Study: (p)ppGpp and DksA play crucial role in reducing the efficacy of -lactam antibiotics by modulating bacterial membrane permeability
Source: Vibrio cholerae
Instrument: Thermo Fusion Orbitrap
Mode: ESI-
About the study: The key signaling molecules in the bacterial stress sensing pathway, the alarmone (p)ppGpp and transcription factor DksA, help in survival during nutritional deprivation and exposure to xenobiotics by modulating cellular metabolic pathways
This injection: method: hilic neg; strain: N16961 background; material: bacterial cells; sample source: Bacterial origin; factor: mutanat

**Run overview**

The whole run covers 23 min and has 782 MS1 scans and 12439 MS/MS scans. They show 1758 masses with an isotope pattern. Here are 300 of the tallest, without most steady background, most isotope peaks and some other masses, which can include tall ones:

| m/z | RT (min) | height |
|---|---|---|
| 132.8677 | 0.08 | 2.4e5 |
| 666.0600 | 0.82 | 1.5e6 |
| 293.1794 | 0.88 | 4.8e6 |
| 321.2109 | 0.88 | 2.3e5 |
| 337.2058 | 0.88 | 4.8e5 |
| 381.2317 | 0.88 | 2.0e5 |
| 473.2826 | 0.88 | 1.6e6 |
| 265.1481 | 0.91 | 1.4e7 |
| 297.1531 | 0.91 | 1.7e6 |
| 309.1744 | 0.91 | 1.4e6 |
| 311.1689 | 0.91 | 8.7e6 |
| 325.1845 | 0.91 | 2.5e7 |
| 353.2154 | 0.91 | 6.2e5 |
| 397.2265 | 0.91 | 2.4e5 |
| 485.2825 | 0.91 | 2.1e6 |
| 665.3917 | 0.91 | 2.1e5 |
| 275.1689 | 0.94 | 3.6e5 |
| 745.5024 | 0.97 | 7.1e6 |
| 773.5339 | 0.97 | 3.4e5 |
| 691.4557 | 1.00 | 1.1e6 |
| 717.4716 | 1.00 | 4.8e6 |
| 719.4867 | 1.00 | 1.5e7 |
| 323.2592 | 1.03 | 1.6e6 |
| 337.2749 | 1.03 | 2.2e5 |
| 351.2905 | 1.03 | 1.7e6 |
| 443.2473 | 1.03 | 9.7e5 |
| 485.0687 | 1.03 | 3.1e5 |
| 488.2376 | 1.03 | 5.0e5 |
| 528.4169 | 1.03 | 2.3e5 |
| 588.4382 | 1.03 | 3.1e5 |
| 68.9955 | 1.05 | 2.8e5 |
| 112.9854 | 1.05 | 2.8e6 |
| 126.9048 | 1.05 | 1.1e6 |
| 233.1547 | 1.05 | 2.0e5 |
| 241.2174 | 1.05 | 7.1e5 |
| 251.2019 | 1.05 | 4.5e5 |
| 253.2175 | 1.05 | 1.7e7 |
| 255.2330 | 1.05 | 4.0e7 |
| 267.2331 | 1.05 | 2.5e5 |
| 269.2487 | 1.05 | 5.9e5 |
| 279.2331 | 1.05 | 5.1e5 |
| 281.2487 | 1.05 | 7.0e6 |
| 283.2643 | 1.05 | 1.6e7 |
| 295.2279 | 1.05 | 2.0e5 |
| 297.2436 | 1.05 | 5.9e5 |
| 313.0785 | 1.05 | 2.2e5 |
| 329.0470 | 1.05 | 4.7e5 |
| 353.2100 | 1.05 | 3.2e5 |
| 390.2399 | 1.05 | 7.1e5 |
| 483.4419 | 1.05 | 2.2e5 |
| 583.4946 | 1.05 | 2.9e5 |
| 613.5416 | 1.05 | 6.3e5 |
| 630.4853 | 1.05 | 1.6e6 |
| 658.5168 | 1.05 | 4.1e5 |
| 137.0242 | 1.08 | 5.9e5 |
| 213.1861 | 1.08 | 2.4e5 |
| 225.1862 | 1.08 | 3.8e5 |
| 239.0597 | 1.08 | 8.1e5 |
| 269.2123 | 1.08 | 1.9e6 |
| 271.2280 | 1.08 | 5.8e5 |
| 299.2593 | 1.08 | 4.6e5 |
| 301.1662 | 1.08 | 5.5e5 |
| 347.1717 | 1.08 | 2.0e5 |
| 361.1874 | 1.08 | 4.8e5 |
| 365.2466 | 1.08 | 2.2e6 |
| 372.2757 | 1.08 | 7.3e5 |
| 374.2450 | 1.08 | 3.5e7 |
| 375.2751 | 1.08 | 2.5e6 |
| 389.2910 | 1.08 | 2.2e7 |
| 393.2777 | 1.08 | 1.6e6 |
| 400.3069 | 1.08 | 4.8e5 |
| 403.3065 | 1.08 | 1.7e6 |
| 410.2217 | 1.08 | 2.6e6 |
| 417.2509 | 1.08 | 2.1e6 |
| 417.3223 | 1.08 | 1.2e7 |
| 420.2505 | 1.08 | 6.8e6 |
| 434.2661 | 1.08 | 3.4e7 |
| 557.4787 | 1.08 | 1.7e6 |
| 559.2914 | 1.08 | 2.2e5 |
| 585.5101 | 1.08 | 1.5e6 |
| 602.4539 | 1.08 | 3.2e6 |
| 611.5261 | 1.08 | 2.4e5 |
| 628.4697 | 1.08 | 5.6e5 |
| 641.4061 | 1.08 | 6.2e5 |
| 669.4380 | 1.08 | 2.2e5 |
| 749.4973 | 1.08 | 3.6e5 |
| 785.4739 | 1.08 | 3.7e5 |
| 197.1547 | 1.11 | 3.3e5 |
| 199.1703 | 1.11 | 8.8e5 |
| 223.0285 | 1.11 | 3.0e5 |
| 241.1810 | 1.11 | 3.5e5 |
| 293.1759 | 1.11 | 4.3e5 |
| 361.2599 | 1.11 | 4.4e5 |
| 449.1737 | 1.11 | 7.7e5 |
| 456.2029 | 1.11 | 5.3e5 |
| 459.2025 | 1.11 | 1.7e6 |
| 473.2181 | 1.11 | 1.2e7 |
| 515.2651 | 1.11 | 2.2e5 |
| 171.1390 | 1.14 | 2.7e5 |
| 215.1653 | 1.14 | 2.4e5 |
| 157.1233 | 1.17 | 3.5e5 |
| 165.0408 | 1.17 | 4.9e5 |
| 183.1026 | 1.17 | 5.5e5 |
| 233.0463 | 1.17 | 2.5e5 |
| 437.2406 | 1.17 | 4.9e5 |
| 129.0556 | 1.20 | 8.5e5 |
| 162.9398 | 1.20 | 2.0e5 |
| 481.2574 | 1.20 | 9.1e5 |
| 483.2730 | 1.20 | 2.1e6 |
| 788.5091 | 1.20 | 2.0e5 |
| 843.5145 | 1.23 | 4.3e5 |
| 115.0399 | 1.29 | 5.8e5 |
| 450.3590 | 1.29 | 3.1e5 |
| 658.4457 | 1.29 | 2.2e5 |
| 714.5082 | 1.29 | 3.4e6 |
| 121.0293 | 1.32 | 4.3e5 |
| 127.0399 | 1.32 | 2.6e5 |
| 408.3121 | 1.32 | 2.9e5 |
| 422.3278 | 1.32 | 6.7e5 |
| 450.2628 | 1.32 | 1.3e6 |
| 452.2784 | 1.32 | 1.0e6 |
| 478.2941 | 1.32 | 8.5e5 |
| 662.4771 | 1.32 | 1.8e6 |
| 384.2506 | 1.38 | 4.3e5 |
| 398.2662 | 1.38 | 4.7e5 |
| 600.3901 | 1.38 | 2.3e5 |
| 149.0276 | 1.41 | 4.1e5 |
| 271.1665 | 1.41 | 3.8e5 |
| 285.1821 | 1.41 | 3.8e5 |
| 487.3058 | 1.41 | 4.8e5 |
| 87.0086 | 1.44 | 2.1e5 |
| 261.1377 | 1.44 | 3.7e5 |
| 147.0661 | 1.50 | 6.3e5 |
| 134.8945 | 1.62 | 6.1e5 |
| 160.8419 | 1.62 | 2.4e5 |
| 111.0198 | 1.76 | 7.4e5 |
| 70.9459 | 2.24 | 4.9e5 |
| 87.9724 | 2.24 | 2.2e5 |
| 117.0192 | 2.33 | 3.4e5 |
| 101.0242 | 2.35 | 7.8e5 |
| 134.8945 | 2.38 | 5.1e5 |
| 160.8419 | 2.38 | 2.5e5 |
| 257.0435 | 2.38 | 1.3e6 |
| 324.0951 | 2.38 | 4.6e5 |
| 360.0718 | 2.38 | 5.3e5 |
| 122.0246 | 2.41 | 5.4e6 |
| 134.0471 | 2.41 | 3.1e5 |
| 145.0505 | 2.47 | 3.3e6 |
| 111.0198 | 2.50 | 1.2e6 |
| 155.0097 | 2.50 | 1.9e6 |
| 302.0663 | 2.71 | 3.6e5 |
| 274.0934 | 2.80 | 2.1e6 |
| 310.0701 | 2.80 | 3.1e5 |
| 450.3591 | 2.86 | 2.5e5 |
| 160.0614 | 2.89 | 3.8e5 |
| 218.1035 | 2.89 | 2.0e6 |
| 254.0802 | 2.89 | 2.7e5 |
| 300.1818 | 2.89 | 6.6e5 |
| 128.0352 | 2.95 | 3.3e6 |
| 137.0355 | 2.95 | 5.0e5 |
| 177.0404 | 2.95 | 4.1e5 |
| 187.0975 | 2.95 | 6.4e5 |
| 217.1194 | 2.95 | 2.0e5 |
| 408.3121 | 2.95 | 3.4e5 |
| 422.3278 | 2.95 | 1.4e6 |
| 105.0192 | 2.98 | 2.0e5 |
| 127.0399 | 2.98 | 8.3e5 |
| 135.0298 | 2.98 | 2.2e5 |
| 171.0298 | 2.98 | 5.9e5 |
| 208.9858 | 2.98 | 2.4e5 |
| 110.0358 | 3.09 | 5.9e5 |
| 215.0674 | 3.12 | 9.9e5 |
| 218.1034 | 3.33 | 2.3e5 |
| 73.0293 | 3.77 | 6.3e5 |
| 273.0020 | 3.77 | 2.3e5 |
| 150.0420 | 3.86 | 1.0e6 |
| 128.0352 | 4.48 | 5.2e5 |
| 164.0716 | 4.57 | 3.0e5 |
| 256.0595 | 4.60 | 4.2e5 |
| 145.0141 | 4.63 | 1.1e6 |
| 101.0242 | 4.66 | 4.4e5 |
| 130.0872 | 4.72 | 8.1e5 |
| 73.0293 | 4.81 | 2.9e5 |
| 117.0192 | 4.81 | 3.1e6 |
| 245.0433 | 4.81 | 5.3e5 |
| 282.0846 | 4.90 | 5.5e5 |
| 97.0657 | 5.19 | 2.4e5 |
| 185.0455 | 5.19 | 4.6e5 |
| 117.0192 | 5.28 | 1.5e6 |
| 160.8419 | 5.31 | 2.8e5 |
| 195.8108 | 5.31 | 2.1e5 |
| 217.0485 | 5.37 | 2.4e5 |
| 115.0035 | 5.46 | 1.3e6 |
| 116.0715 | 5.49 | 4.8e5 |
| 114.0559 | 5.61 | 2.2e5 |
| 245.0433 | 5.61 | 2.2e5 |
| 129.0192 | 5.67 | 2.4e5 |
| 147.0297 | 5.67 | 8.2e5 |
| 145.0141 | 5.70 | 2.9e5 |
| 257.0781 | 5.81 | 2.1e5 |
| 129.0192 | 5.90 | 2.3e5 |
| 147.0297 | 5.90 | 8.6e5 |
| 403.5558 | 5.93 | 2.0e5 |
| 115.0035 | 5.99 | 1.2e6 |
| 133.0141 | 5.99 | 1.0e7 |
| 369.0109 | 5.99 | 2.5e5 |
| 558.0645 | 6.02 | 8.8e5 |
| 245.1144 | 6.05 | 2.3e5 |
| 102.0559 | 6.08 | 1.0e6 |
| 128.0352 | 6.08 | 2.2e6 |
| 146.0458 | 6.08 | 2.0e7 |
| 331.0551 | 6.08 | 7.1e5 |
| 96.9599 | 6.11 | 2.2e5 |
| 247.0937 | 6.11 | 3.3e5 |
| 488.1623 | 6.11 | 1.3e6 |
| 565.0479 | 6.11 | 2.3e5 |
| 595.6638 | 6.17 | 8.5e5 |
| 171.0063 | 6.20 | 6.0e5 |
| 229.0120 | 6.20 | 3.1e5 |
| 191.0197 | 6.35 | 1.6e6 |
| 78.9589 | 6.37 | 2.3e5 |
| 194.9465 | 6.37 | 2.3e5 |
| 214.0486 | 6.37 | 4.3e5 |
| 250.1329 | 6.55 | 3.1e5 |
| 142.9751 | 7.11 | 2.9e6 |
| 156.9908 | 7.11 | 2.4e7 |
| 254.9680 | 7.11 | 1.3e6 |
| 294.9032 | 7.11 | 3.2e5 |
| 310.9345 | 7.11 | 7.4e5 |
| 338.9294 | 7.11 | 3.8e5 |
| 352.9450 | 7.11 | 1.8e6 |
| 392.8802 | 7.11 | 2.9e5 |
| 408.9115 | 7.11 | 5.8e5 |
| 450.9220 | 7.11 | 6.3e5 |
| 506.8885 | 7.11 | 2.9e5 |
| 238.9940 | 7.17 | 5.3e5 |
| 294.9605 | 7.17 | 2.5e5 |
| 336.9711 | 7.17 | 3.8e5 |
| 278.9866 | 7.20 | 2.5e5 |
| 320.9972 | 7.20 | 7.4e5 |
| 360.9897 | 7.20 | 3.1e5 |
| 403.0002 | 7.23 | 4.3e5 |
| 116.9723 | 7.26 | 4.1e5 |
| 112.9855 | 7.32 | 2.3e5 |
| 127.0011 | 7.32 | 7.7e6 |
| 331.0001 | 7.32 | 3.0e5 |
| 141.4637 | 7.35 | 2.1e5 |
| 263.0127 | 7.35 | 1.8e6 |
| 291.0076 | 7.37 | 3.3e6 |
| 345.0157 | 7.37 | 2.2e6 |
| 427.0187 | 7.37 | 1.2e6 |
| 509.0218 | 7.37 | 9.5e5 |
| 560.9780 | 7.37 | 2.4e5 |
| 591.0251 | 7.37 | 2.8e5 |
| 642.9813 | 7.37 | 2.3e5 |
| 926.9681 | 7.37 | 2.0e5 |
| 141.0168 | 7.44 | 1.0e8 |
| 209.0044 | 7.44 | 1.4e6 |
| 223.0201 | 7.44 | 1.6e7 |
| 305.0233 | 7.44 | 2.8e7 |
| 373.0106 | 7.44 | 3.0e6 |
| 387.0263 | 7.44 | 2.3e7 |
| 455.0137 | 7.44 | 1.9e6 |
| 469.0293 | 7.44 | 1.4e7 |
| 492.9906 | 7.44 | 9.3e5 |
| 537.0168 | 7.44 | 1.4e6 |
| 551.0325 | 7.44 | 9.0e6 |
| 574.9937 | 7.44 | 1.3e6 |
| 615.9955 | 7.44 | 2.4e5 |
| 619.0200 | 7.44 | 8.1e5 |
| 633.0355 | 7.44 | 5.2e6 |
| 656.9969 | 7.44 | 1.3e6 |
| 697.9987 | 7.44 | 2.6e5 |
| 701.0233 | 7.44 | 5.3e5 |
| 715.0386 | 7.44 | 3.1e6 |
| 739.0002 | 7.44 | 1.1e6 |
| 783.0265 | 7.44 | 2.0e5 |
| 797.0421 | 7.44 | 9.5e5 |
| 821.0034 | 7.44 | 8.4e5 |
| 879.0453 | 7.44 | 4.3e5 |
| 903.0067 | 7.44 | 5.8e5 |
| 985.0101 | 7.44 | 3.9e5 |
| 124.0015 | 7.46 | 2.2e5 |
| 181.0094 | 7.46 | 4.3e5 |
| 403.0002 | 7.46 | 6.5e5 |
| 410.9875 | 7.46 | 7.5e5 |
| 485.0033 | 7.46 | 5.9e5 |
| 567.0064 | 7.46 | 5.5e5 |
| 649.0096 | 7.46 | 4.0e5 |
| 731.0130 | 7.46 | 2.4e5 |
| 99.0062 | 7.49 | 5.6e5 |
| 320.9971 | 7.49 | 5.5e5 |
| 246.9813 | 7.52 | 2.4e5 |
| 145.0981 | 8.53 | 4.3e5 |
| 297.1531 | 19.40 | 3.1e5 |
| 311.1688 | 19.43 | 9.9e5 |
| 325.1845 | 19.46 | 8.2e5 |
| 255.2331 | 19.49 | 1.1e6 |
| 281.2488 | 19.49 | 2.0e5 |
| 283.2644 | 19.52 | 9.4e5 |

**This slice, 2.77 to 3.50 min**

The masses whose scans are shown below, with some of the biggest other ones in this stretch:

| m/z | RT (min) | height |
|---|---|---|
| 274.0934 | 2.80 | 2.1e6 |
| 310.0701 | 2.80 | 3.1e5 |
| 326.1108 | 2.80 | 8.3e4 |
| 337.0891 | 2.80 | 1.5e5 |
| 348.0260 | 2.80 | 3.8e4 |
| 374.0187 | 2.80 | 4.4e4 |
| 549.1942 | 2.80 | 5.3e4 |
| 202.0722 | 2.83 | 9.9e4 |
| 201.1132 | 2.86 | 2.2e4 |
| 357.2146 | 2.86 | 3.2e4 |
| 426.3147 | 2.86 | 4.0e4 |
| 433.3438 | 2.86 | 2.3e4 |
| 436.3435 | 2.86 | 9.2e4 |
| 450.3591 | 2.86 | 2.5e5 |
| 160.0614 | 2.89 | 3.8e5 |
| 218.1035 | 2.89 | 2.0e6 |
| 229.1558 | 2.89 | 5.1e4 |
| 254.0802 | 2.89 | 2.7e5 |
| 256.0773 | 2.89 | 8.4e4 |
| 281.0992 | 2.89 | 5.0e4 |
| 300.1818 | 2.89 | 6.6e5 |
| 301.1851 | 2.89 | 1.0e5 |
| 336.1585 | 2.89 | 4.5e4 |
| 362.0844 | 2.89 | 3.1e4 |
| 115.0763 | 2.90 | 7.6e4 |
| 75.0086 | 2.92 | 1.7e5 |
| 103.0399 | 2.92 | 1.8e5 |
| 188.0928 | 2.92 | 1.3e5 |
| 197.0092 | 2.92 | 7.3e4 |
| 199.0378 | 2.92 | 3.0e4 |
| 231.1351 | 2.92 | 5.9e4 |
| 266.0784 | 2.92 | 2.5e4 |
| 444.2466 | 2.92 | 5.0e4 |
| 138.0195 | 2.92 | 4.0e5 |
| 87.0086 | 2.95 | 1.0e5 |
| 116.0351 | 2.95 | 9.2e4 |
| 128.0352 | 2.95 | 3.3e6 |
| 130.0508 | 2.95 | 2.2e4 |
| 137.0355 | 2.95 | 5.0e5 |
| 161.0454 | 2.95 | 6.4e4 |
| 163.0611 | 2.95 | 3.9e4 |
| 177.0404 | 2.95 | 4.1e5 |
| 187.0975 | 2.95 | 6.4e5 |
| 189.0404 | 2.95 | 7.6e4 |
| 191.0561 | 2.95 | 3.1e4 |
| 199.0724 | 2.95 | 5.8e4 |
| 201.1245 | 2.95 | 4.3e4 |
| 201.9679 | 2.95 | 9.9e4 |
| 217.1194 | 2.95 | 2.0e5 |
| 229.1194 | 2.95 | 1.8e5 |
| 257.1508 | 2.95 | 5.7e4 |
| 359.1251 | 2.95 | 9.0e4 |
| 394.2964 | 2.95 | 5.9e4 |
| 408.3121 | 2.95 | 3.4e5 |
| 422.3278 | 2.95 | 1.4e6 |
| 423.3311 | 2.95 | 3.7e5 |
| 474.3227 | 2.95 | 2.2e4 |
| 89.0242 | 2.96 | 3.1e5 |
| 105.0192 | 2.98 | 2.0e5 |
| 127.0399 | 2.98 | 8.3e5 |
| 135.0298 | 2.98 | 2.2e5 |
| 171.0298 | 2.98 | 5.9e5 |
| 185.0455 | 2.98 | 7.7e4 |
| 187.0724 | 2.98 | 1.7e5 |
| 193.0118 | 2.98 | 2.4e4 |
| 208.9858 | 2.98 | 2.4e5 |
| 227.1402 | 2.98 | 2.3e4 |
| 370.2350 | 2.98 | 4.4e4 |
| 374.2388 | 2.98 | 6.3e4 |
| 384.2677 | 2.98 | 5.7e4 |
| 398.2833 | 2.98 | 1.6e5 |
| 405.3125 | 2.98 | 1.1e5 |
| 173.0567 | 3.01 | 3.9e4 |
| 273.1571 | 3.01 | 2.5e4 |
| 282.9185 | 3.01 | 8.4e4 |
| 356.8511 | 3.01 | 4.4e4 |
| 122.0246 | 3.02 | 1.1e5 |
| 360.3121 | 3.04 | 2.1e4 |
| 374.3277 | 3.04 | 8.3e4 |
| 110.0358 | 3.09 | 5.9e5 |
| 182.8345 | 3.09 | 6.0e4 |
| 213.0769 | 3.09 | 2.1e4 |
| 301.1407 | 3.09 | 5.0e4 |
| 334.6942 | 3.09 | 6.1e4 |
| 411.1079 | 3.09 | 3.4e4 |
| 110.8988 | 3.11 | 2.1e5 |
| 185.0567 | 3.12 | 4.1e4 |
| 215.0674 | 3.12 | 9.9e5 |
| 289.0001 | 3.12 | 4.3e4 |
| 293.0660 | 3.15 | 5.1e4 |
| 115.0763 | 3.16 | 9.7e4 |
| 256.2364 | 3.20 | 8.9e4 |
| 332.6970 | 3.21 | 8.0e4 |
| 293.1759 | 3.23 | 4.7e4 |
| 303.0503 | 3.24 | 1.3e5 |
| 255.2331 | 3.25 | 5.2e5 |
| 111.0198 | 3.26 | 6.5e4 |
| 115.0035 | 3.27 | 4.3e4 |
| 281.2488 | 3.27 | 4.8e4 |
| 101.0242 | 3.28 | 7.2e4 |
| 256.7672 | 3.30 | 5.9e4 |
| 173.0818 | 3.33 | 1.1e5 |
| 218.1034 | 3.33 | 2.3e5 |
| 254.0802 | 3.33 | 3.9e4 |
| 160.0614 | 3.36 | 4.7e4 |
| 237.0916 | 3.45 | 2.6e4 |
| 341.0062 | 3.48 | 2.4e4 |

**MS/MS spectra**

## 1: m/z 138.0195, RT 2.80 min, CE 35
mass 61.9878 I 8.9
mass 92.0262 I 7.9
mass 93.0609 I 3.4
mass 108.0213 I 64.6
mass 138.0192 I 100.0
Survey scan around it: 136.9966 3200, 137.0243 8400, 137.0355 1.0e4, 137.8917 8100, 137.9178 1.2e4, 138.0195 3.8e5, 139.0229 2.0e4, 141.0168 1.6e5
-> Ion formula C6H4NO3-; adduct and structure open.

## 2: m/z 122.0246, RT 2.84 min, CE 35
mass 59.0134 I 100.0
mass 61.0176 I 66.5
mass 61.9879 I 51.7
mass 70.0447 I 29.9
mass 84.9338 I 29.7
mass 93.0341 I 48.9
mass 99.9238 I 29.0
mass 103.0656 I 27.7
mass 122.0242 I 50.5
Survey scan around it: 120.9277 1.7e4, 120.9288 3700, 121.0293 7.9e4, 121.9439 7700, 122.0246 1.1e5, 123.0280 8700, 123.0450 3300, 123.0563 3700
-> Best ion formula, uncertain: C6H4NO2-. A better scan would help confirm this.

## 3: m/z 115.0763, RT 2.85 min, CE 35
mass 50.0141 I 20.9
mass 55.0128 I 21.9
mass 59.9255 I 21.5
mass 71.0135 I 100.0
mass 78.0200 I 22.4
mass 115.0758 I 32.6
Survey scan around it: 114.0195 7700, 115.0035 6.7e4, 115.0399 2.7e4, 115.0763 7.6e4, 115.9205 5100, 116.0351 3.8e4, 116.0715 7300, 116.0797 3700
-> Likely formula C6H12O2 ([M-H]-, ion C6H11O2-). (p = 0.73) The spectrum may be mixed.
Peaks: 71.0135 C3H3O2- (C3H8 lost); 115.0758 C6H11O2- precursor

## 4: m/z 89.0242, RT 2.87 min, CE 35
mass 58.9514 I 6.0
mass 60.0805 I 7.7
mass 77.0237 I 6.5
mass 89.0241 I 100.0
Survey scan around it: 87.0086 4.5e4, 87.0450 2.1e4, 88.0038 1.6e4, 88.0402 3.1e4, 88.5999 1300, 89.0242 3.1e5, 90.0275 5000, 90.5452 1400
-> Ion formula C3H5O3-; adduct and structure open. A better scan would help confirm this.

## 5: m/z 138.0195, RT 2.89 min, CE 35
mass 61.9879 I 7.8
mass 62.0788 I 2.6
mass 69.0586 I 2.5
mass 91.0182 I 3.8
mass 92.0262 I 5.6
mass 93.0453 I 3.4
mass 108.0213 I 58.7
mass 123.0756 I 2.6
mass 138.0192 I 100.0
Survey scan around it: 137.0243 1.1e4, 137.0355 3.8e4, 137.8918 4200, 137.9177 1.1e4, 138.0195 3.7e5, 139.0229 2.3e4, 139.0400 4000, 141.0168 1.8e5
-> Ion formula C6H4NO3-; adduct and structure open.

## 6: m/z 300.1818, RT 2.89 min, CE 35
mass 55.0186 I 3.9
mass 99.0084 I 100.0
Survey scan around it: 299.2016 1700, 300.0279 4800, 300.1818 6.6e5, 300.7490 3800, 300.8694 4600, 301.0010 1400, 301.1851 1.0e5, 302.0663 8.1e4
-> Likely formula C15H27NO5 ([M-H]-, ion C15H26NO5-). (p = 0.97).
Peaks: 99.0084 C4H3O3-

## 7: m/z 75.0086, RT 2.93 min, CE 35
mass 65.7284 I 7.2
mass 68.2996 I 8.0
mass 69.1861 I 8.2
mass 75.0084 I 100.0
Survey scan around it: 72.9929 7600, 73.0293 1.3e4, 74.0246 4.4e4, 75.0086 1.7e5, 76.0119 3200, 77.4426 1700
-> Ion formula C2H3O3-; adduct and structure open. A better scan would help confirm this.

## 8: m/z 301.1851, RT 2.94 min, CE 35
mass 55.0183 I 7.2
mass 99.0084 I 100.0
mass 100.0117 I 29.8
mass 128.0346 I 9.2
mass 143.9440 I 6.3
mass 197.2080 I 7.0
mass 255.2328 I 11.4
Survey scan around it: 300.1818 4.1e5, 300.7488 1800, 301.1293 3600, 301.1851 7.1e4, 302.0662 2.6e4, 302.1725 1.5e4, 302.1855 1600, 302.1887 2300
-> Best ion formula, uncertain: C15H26NO5-. What was isolated is the M+1 isotope of that ion. (p = 0.88)

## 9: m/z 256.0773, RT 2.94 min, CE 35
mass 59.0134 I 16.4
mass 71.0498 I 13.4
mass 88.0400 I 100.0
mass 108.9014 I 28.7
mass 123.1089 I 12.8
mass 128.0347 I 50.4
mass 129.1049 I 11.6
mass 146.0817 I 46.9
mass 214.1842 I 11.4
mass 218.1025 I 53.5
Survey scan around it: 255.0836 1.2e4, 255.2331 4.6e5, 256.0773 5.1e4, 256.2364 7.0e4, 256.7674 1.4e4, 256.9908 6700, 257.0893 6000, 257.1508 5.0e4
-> Likely pantothenic acid, CC(C)(CO)C(O)C(=O)NCCC(=O)O (C9H17NO5, [M+Cl]-). (p = 0.90) Class: Organooxygen compounds. What was isolated is the M+2 isotope of that ion. The spectrum may be mixed.

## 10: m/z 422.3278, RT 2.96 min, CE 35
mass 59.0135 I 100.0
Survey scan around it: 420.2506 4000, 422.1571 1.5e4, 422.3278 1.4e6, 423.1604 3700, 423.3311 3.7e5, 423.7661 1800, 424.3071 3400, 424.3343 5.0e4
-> Best ion formula, uncertain: C25H44NO4-. A better scan would help confirm this. (p = 0.84).
Peaks: 59.0135 C2H3O2-

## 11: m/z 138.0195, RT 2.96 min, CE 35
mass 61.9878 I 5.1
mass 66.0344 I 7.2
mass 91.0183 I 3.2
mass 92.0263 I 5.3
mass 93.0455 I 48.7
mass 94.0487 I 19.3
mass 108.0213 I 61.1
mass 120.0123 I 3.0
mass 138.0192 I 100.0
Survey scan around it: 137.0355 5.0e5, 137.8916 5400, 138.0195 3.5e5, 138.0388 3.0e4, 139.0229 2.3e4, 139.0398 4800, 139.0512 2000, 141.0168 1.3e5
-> Likely formula C6H5NO3 ([M-H]-, ion C6H4NO3-).

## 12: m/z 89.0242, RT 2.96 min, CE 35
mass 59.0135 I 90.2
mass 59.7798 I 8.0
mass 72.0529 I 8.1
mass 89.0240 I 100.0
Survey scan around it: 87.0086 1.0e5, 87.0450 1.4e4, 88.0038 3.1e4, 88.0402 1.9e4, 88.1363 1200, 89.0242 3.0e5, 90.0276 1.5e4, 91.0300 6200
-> Likely formula C3H6O3 ([M-H]-, ion C3H5O3-). A better scan would help confirm this. (p = 0.88).
Peaks: 59.0135 C2H3O2- (CH2O lost); 89.0240 C3H5O3- precursor
Structure candidates for C3H6O3 [M-H]-, most likely first: 3-hydroxypropionic acid, O=C(O)CCO (0.23); 2-methyloxirane-2,3-diol, CC1(O)OC1O (0.10); Methoxyacetic acid, COCC(=O)O (0.09); not listed (0.58)

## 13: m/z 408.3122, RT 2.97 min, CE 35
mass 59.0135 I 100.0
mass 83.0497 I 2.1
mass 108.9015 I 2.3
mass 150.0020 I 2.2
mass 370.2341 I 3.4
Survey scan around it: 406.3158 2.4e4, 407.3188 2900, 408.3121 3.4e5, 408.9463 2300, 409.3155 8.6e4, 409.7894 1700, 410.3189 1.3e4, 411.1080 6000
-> Best ion formula, uncertain: C24H42NO4-. A better scan would help confirm this. (p = 0.87).
Peaks: 59.0135 C2H3O2-

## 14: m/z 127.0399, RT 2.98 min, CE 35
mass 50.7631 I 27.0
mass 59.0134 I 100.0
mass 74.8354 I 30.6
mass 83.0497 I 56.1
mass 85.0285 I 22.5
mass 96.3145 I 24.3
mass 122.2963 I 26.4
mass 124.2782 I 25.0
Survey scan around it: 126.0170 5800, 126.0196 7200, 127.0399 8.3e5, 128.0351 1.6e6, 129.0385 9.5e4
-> Ion formula C6H7O3-; adduct and structure open. (p = 0.99).
Peaks: 59.0134 C2H3O2- (C4H4O lost); 83.0497 C5H7O- (CO2 lost); 85.0285 C4H5O2- (C2H2O lost)

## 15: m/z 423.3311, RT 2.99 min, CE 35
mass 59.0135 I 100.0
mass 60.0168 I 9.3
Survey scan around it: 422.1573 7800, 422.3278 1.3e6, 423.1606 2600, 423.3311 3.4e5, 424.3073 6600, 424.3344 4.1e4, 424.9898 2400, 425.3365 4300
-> Best ion formula, uncertain: C25H44NO4-. What was isolated is the M+1 isotope of that ion. (p = 0.84)

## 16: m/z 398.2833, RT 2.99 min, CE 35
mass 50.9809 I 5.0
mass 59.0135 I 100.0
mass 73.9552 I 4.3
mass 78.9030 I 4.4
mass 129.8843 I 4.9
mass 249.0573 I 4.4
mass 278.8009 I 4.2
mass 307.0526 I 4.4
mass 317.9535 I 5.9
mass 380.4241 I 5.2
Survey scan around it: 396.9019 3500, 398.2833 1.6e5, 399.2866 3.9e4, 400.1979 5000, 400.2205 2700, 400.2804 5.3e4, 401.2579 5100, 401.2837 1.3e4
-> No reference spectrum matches. Ranked ion formulas (unconfirmed): C23H41ClNO2-, score 0.17.

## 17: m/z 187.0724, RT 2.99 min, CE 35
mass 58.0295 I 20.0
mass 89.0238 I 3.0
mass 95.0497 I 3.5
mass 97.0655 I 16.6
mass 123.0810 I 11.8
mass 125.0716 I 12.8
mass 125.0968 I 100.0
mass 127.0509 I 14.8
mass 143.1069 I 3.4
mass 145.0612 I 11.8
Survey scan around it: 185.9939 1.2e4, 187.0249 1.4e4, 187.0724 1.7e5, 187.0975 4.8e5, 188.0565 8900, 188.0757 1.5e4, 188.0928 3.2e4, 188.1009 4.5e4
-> Ion formula C7H11N2O4-; adduct and structure open. Some main peaks are unassigned, so the spectrum may be mixed. The spectrum may be mixed.

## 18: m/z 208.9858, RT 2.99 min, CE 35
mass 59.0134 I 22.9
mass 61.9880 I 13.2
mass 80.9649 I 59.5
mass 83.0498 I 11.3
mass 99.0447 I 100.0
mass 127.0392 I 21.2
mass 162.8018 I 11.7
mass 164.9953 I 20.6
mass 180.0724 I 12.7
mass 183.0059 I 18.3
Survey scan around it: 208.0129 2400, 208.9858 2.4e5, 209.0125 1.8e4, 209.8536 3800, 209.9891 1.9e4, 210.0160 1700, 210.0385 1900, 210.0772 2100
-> Best ion formula, uncertain: C6H6ClO6-. Another ion of the same compound would help confirm this. Some main peaks are unassigned, so the spectrum may be mixed.

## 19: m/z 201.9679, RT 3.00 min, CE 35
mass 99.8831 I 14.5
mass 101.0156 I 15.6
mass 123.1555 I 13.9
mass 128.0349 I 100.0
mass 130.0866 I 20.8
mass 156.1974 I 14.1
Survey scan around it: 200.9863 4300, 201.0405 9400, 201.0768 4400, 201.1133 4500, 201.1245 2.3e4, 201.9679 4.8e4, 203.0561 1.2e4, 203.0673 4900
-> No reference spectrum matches. Formula: undetermined.

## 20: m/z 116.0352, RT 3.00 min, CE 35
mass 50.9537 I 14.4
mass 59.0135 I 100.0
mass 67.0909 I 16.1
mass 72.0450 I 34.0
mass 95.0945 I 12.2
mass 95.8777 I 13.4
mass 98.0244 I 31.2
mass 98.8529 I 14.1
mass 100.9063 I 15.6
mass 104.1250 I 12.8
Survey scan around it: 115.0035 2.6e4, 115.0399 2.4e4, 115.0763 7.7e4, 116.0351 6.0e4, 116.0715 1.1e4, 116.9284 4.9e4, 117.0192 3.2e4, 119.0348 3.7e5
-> Best ion formula, uncertain: C4H6NO3-. A better scan would help confirm this. (p = 0.83).
Peaks: 59.0135 C2H3O2- (C2H3NO lost); 72.0450 C3H6NO- (CO2 lost); 98.0244 C4H4NO2- (H2O lost)

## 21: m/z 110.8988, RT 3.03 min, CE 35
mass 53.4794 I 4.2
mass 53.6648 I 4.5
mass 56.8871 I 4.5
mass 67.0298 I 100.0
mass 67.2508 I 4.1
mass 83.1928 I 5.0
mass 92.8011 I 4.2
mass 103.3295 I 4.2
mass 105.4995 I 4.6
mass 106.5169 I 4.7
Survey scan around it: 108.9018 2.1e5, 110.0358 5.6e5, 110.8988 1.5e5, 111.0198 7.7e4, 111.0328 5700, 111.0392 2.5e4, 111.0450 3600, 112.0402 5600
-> Likely inorganic or metal-containing ion. A better scan would help confirm this. (p = 0.78)

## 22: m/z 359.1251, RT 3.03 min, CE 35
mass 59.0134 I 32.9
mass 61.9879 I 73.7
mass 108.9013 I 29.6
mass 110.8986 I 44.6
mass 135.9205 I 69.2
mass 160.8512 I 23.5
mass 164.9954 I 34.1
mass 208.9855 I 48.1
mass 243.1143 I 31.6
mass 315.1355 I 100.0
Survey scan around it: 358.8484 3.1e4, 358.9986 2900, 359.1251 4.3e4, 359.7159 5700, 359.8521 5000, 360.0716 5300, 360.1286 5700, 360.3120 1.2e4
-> Best ion formula, uncertain: C18H19N2O6-. A better scan would help confirm this. The spectrum may be mixed.

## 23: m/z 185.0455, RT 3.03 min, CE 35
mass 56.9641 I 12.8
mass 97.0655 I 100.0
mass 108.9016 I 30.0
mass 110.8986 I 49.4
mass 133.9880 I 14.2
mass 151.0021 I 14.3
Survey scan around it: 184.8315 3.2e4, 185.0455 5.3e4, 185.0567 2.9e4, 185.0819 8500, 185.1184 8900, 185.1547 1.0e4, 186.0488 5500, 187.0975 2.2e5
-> Likely formula C8H10O5 ([M-H]-, ion C8H9O5-). Some main peaks are unassigned, so the spectrum may be mixed. The spectrum may be mixed.

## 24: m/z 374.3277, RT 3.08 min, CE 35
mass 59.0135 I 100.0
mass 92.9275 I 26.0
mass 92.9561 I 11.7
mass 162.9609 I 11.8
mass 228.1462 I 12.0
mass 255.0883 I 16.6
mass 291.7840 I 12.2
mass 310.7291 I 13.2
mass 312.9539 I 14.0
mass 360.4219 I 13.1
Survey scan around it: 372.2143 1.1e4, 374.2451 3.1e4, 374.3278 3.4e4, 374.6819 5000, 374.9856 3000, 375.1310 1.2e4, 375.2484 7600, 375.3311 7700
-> Best ion formula, uncertain: C21H44NO4-. A better scan would help confirm this. The spectrum may be mixed.

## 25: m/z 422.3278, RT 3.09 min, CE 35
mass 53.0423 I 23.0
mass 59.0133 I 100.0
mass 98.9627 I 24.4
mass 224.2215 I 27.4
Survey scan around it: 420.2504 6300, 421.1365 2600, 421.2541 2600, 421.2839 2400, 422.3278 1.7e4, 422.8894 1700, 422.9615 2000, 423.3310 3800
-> Best ion formula, uncertain: C25H44NO4-. (p = 0.86).
Peaks: 59.0133 C2H3O2-

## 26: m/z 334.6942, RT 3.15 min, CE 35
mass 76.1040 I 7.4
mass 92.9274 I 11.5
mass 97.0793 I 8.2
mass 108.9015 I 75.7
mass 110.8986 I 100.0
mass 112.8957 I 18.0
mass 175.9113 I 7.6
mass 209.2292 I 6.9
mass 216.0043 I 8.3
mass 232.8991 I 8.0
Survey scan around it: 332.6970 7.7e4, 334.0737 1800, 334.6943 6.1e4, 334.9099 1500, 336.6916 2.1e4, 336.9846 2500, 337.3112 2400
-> Likely inorganic or metal-containing ion. (p = 0.80)

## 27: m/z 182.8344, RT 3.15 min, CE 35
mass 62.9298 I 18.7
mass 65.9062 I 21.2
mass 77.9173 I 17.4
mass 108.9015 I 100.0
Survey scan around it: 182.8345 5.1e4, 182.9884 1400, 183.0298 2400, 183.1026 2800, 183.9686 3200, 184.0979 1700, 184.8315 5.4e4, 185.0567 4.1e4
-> Likely inorganic or metal-containing ion. (p = 0.65)

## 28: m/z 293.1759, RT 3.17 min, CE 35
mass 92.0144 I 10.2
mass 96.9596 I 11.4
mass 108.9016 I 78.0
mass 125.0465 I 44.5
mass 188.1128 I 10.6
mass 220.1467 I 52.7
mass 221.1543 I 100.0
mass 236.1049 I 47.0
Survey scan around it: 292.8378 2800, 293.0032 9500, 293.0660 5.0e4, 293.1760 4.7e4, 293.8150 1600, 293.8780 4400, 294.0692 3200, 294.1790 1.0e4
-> Ion formula C17H25O4-; adduct and structure open. A better scan would help confirm this. (p = 0.98) The spectrum may be mixed.
Peaks: 220.1467 C14H20O2-•; 221.1543 C14H21O2- (C3H4O2 lost); 236.1049 C13H16O4-•

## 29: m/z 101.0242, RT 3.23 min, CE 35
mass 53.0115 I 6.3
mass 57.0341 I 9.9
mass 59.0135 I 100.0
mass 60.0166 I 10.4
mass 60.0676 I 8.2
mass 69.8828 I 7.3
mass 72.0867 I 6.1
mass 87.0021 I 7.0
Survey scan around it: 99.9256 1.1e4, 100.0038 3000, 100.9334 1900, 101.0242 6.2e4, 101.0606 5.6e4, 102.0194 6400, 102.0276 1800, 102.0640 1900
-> Ion formula C4H5O3-; adduct and structure open. A better scan would help confirm this. (p = 0.98).
Peaks: 57.0341 C3H5O- (CO2 lost); 59.0135 C2H3O2- (C2H2O lost)

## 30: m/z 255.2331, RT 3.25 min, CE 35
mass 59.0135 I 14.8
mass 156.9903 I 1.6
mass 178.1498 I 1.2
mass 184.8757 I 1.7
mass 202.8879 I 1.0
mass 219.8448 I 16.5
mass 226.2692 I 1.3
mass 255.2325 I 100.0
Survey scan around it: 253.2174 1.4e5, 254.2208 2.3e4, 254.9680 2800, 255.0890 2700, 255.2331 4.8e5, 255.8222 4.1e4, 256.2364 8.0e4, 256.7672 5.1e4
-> Ion formula C16H31O2-; adduct and structure open. May be an in-source fragment.

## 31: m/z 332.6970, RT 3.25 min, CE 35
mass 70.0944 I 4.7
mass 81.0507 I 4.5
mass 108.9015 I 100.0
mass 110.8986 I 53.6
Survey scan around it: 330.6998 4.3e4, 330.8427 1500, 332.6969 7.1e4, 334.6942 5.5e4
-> Likely inorganic or metal-containing ion. A better scan would help confirm this. (p = 0.78)

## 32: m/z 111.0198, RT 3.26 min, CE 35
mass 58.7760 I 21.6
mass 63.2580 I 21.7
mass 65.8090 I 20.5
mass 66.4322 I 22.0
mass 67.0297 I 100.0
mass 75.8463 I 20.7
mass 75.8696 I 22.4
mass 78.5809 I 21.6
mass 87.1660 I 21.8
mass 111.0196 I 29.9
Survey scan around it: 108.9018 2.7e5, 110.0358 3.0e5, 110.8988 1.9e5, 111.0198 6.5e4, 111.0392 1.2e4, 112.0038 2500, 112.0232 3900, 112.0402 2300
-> Best ion formula, uncertain: C4H3N2O2-. A better scan would help confirm this. Some main peaks are unassigned, so the spectrum may be mixed. The spectrum may be mixed.

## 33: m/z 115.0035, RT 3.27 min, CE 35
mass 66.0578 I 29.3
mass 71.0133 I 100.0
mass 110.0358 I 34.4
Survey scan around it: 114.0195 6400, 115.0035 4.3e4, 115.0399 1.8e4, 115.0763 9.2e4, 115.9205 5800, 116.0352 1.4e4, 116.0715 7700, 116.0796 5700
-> Best ion formula, uncertain: C4H3O4-. (p = 0.68) The spectrum may be mixed.
Peaks: 71.0133 C3H3O2- (CO2 lost)
Structure candidates for C4H4O4 [M-H]-, most likely first: Fumaric acid, O=C(O)C=CC(=O)O (0.26); not listed (0.74)

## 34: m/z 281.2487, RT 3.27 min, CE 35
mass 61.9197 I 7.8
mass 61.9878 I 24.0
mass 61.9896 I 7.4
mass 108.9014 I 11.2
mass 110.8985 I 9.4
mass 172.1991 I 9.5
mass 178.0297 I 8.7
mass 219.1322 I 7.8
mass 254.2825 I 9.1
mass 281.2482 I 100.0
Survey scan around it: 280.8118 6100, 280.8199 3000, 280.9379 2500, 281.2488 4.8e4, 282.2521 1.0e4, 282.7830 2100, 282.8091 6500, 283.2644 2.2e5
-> Best ion formula, uncertain: C18H33O2-.

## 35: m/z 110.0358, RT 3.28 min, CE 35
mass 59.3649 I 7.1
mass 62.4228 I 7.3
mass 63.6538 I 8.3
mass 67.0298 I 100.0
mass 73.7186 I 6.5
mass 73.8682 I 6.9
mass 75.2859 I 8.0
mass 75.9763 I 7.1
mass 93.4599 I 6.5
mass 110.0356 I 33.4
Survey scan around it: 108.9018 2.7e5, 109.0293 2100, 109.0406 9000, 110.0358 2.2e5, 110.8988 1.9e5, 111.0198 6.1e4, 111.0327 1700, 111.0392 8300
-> Likely formula C4H5N3O ([M-H]-, ion C4H4N3O-). A better scan would help confirm this. (p = 0.91).
Peaks: 67.0298 C3H3N2- (HNCO lost); 110.0356 C4H4N3O- precursor

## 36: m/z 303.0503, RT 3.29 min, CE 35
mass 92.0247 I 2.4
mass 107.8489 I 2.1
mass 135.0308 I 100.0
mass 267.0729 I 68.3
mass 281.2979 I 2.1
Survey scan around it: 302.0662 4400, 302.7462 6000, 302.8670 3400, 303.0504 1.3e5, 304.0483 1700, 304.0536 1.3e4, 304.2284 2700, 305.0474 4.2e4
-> Likely Inosine, O=c1nc[nH]c2c1ncn2C1OC(CO)C(O)C1O (C10H12N4O5, [M+Cl]-). (p = 0.78).
Peaks: 135.0308 C5H3N4O-; 267.0729 C10H11N4O5- (HCl lost)
Structure candidates for C10H12N4O5 [M+Cl]-, most likely first: Inosine, O=c1nc[nH]c2c1ncn2C1OC(CO)C(O)C1O (0.78); not listed (0.22)

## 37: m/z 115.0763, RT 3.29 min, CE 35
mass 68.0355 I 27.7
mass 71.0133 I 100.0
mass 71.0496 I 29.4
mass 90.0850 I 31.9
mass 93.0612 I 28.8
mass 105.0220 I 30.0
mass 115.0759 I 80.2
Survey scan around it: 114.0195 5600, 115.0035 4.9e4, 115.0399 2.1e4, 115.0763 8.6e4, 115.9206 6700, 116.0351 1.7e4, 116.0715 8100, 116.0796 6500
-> Likely formula C6H12O2 ([M-H]-, ion C6H11O2-). (p = 0.80).
Peaks: 71.0133 C3H3O2- (C3H8 lost); 71.0496 C4H7O- (C2H4O lost); 115.0759 C6H11O2- precursor
Structure candidates for C6H12O2 [M-H]-, most likely first: 2-ethylbutyric acid, CCC(CC)C(=O)O (0.41); 4-Methylvaleric acid, CC(C)CCC(=O)O (0.07); hexanoate, CCCCCC(=O)O (0.05); not listed (0.47)

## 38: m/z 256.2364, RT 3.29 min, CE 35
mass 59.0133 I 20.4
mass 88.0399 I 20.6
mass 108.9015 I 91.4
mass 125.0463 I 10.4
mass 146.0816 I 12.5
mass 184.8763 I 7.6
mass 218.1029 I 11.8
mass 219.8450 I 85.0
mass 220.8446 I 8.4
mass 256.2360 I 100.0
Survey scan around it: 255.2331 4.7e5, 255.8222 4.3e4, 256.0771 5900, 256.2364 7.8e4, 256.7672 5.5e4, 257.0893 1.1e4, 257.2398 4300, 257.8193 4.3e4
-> Ion formula C16H31O2-; adduct and structure open. What was isolated is the M+1 isotope of that ion. The spectrum may be mixed.

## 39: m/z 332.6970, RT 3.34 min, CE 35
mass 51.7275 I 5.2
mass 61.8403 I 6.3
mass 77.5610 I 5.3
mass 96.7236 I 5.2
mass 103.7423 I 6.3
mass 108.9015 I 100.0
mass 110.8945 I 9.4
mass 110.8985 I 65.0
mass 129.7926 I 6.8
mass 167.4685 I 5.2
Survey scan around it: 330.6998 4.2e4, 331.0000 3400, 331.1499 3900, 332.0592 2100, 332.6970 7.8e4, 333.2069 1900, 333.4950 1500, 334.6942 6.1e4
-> Likely inorganic or metal-containing ion. (p = 0.80)

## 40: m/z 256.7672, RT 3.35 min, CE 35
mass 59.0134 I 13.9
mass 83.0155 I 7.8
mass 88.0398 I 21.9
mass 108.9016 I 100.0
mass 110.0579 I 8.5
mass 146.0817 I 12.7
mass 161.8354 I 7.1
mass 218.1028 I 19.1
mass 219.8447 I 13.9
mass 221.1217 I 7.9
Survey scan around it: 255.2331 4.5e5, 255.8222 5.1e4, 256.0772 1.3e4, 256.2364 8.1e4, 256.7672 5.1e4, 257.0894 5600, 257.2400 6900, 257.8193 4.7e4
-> Likely inorganic or metal-containing ion. A better scan would help confirm this. (p = 0.78) The spectrum may be mixed.

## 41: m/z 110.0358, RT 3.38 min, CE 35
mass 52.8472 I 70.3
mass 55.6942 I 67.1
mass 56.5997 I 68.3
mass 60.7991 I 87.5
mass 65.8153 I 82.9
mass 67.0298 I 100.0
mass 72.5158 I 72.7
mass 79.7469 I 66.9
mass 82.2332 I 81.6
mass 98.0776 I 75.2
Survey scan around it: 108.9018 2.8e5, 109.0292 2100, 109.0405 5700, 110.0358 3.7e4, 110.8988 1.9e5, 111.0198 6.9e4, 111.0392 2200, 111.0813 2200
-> Best ion formula, uncertain: C4H4N3O-. A better scan would help confirm this. Some main peaks are unassigned, so the spectrum may be mixed.

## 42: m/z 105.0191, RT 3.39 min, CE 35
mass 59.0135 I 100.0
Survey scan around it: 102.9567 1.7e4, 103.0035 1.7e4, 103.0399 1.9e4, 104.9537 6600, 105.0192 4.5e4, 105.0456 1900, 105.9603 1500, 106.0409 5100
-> Ion formula C3H5O4-; adduct and structure open. A better scan would help confirm this. (p = 0.96).
Peaks: 59.0135 C2H3O2- (CH2O2 lost)

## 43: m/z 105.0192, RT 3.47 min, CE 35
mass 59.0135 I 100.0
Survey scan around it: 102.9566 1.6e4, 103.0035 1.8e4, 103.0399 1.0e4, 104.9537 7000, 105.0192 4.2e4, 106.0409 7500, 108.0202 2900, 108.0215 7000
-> Ion formula C3H5O4-; adduct and structure open. A better scan would help confirm this. (p = 0.98).
Peaks: 59.0135 C2H3O2- (CH2O2 lost)

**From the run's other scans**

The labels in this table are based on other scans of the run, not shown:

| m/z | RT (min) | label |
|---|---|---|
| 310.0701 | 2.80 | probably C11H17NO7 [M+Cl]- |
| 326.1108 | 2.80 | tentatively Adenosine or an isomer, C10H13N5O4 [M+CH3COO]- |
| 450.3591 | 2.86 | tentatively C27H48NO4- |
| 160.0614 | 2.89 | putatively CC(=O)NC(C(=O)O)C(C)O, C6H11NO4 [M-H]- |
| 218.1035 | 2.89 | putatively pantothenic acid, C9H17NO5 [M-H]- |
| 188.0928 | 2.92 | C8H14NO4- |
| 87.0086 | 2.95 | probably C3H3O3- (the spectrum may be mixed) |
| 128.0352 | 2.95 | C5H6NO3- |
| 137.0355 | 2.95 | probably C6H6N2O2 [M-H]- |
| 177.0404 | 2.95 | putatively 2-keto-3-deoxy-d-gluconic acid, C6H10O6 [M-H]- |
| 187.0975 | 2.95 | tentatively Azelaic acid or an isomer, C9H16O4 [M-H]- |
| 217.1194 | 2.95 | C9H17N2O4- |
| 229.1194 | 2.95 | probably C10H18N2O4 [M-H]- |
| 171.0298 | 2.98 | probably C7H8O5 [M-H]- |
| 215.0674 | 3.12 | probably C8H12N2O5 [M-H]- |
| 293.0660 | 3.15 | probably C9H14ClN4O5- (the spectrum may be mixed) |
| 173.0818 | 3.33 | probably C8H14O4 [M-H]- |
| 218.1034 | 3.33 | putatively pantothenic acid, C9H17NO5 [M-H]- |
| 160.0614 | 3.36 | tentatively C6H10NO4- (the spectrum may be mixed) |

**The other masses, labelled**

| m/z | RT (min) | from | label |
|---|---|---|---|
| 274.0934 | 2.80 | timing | probably [M-H]- of the molecule that gives 310.0701 (C11H17NO7) |
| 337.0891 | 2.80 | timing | probably [M+NO3]- of the molecule that gives 310.0701 (C11H17NO7) |
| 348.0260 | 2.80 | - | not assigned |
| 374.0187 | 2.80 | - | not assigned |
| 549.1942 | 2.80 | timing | probably [2M-H]- of the molecule that gives 310.0701 (C11H17NO7) |
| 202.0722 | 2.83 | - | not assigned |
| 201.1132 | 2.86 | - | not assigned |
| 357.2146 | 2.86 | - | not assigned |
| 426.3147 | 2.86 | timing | probably [M+Cl]- of the molecule that gives 450.3591 (tentatively C25H45NO2) |
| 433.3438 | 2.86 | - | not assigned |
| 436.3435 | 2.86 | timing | probably [M+HCOO]- of the molecule that gives 450.3591 (tentatively C25H45NO2) |
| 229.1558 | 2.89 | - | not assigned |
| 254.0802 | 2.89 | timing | probably [M+Cl]- of the molecule that gives 218.1035 (putatively pantothenic acid) |
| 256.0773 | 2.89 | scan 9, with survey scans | probably an isotope peak of 254.0802 |
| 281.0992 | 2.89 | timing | probably [M+NO3]- of the molecule that gives 218.1035 (putatively pantothenic acid) |
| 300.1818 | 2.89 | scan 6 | probably C15H27NO5 [M-H]- |
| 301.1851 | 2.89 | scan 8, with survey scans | probably an isotope peak of 300.1818 |
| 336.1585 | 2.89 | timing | probably [M+Cl]- of the molecule that gives 300.1818 (C15H27NO5) |
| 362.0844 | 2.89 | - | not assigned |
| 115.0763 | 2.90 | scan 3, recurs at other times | probably C6H12O2 [M-H]- (the spectrum may be mixed) (perhaps background, or a peak's tail) |
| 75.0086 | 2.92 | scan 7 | probably C2H3O3- |
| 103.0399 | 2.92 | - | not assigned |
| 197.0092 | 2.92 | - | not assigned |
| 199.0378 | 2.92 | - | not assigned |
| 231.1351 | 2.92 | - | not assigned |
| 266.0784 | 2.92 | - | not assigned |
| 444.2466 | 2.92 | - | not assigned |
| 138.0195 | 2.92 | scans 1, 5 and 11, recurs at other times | probably C6H5NO3 [M-H]- (perhaps background, or a peak's tail) |
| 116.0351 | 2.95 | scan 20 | tentatively C4H6NO3- |
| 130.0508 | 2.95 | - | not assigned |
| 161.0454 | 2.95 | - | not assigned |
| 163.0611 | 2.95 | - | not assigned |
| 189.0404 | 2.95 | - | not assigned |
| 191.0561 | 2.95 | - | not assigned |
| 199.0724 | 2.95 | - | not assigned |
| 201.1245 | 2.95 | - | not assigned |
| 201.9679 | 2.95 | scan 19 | not assigned |
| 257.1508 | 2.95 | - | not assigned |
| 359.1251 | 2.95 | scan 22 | tentatively C18H19N2O6- (the spectrum may be mixed) |
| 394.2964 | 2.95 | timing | probably [M+HCOO]- of the molecule that gives 408.3121 (tentatively C22H39NO2) |
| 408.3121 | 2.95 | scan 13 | tentatively C24H42NO4-, which with 394.2964 and 384.2677 fits [M+CH3COO]- of C22H39NO2 |
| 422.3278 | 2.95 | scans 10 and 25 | tentatively C25H44NO4- |
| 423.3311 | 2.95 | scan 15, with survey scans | probably an isotope peak of 422.3278 |
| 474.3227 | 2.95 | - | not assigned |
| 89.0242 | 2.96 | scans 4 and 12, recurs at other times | probably C3H6O3 [M-H]- (perhaps background, or a peak's tail) |
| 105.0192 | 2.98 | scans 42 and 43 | probably C3H5O4- |
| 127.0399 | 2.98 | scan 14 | C6H7O3- |
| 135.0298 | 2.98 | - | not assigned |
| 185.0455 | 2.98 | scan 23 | probably C8H10O5 [M-H]- (the spectrum may be mixed) |
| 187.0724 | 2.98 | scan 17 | probably C7H11N2O4- (the spectrum may be mixed) |
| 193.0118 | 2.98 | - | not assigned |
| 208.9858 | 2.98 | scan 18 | tentatively C6H6ClO6- (the spectrum may be mixed) |
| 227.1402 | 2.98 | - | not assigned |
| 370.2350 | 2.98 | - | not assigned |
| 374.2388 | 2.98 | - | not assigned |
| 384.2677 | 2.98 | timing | probably [M+Cl]- of the molecule that gives 408.3121 (tentatively C22H39NO2) |
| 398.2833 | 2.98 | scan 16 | not assigned |
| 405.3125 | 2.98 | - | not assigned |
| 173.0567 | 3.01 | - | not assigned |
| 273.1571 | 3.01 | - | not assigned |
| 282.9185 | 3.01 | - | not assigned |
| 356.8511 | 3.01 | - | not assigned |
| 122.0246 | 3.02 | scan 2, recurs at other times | tentatively C6H4NO2- (perhaps background, or a peak's tail) |
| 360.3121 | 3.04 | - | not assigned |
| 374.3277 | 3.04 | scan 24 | tentatively C21H44NO4- (the spectrum may be mixed) |
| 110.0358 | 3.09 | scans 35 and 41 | probably C4H5N3O [M-H]- |
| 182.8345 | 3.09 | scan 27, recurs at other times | probably an inorganic or metal-containing ion (perhaps background, or a peak's tail) |
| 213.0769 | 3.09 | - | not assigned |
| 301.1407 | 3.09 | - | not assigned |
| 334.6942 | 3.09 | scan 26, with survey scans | probably an isotope peak of 332.6970 |
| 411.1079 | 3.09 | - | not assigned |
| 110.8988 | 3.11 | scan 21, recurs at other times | probably an inorganic or metal-containing ion (perhaps background, or a peak's tail) |
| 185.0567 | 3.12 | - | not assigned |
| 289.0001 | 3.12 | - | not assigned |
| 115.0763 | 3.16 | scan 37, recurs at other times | probably C6H12O2 [M-H]- (perhaps background, or a peak's tail) |
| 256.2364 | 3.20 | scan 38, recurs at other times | perhaps an isotope peak of C16H31O2- (perhaps background, or a peak's tail) |
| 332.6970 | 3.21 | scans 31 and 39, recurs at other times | probably an inorganic or metal-containing ion (perhaps background, or a peak's tail) |
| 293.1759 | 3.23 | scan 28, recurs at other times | probably C17H25O4- (the spectrum may be mixed) (perhaps background, or a peak's tail) |
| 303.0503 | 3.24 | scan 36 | likely Inosine, C10H12N4O5 [M+Cl]- |
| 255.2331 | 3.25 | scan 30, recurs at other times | probably C16H31O2- (perhaps background, or a peak's tail) |
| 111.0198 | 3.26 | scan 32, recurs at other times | tentatively C4H3N2O2- (the spectrum may be mixed) (perhaps background, or a peak's tail) |
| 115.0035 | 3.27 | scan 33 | tentatively C4H3O4- (the spectrum may be mixed) |
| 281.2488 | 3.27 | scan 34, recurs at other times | tentatively C18H33O2- (perhaps background, or a peak's tail) |
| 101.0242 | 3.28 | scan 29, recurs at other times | probably C4H5O3- (perhaps background, or a peak's tail) |
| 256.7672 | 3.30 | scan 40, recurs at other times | probably an inorganic or metal-containing ion (perhaps background, or a peak's tail) |
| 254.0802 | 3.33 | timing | probably [M+Cl]- of the molecule that gives 218.1034 (putatively pantothenic acid) |
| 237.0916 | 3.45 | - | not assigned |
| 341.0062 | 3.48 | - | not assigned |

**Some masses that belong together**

- At 2.80 min, 4 masses probably come from one molecule, C11H17NO7: 310.0701 [M+Cl]-, 274.0934 [M-H]-, 337.0891 [M+NO3]- and 549.1942 [2M-H]-.
- At 2.86 min, 3 masses probably come from one molecule, C25H45NO2: 450.3591 [M+CH3COO]-, 436.3435 [M+HCOO]- and 426.3147 [M+Cl]-.
- At 2.89 min, 3 masses probably come from one molecule, putatively pantothenic acid (C9H17NO5): 218.1035 [M-H]-, 254.0802 [M+Cl]- and 281.0992 [M+NO3]-.
- At 2.89 min, 2 masses probably come from one molecule, C15H27NO5: 300.1818 [M-H]- and 336.1585 [M+Cl]-.
- At 2.95 min, 3 masses probably come from one molecule, C22H39NO2: 408.3121 [M+CH3COO]-, 394.2964 [M+HCOO]- and 384.2677 [M+Cl]-.
- At 3.33 min, 2 masses probably come from one molecule, putatively pantothenic acid (C9H17NO5): 218.1034 [M-H]- and 254.0802 [M+Cl]-.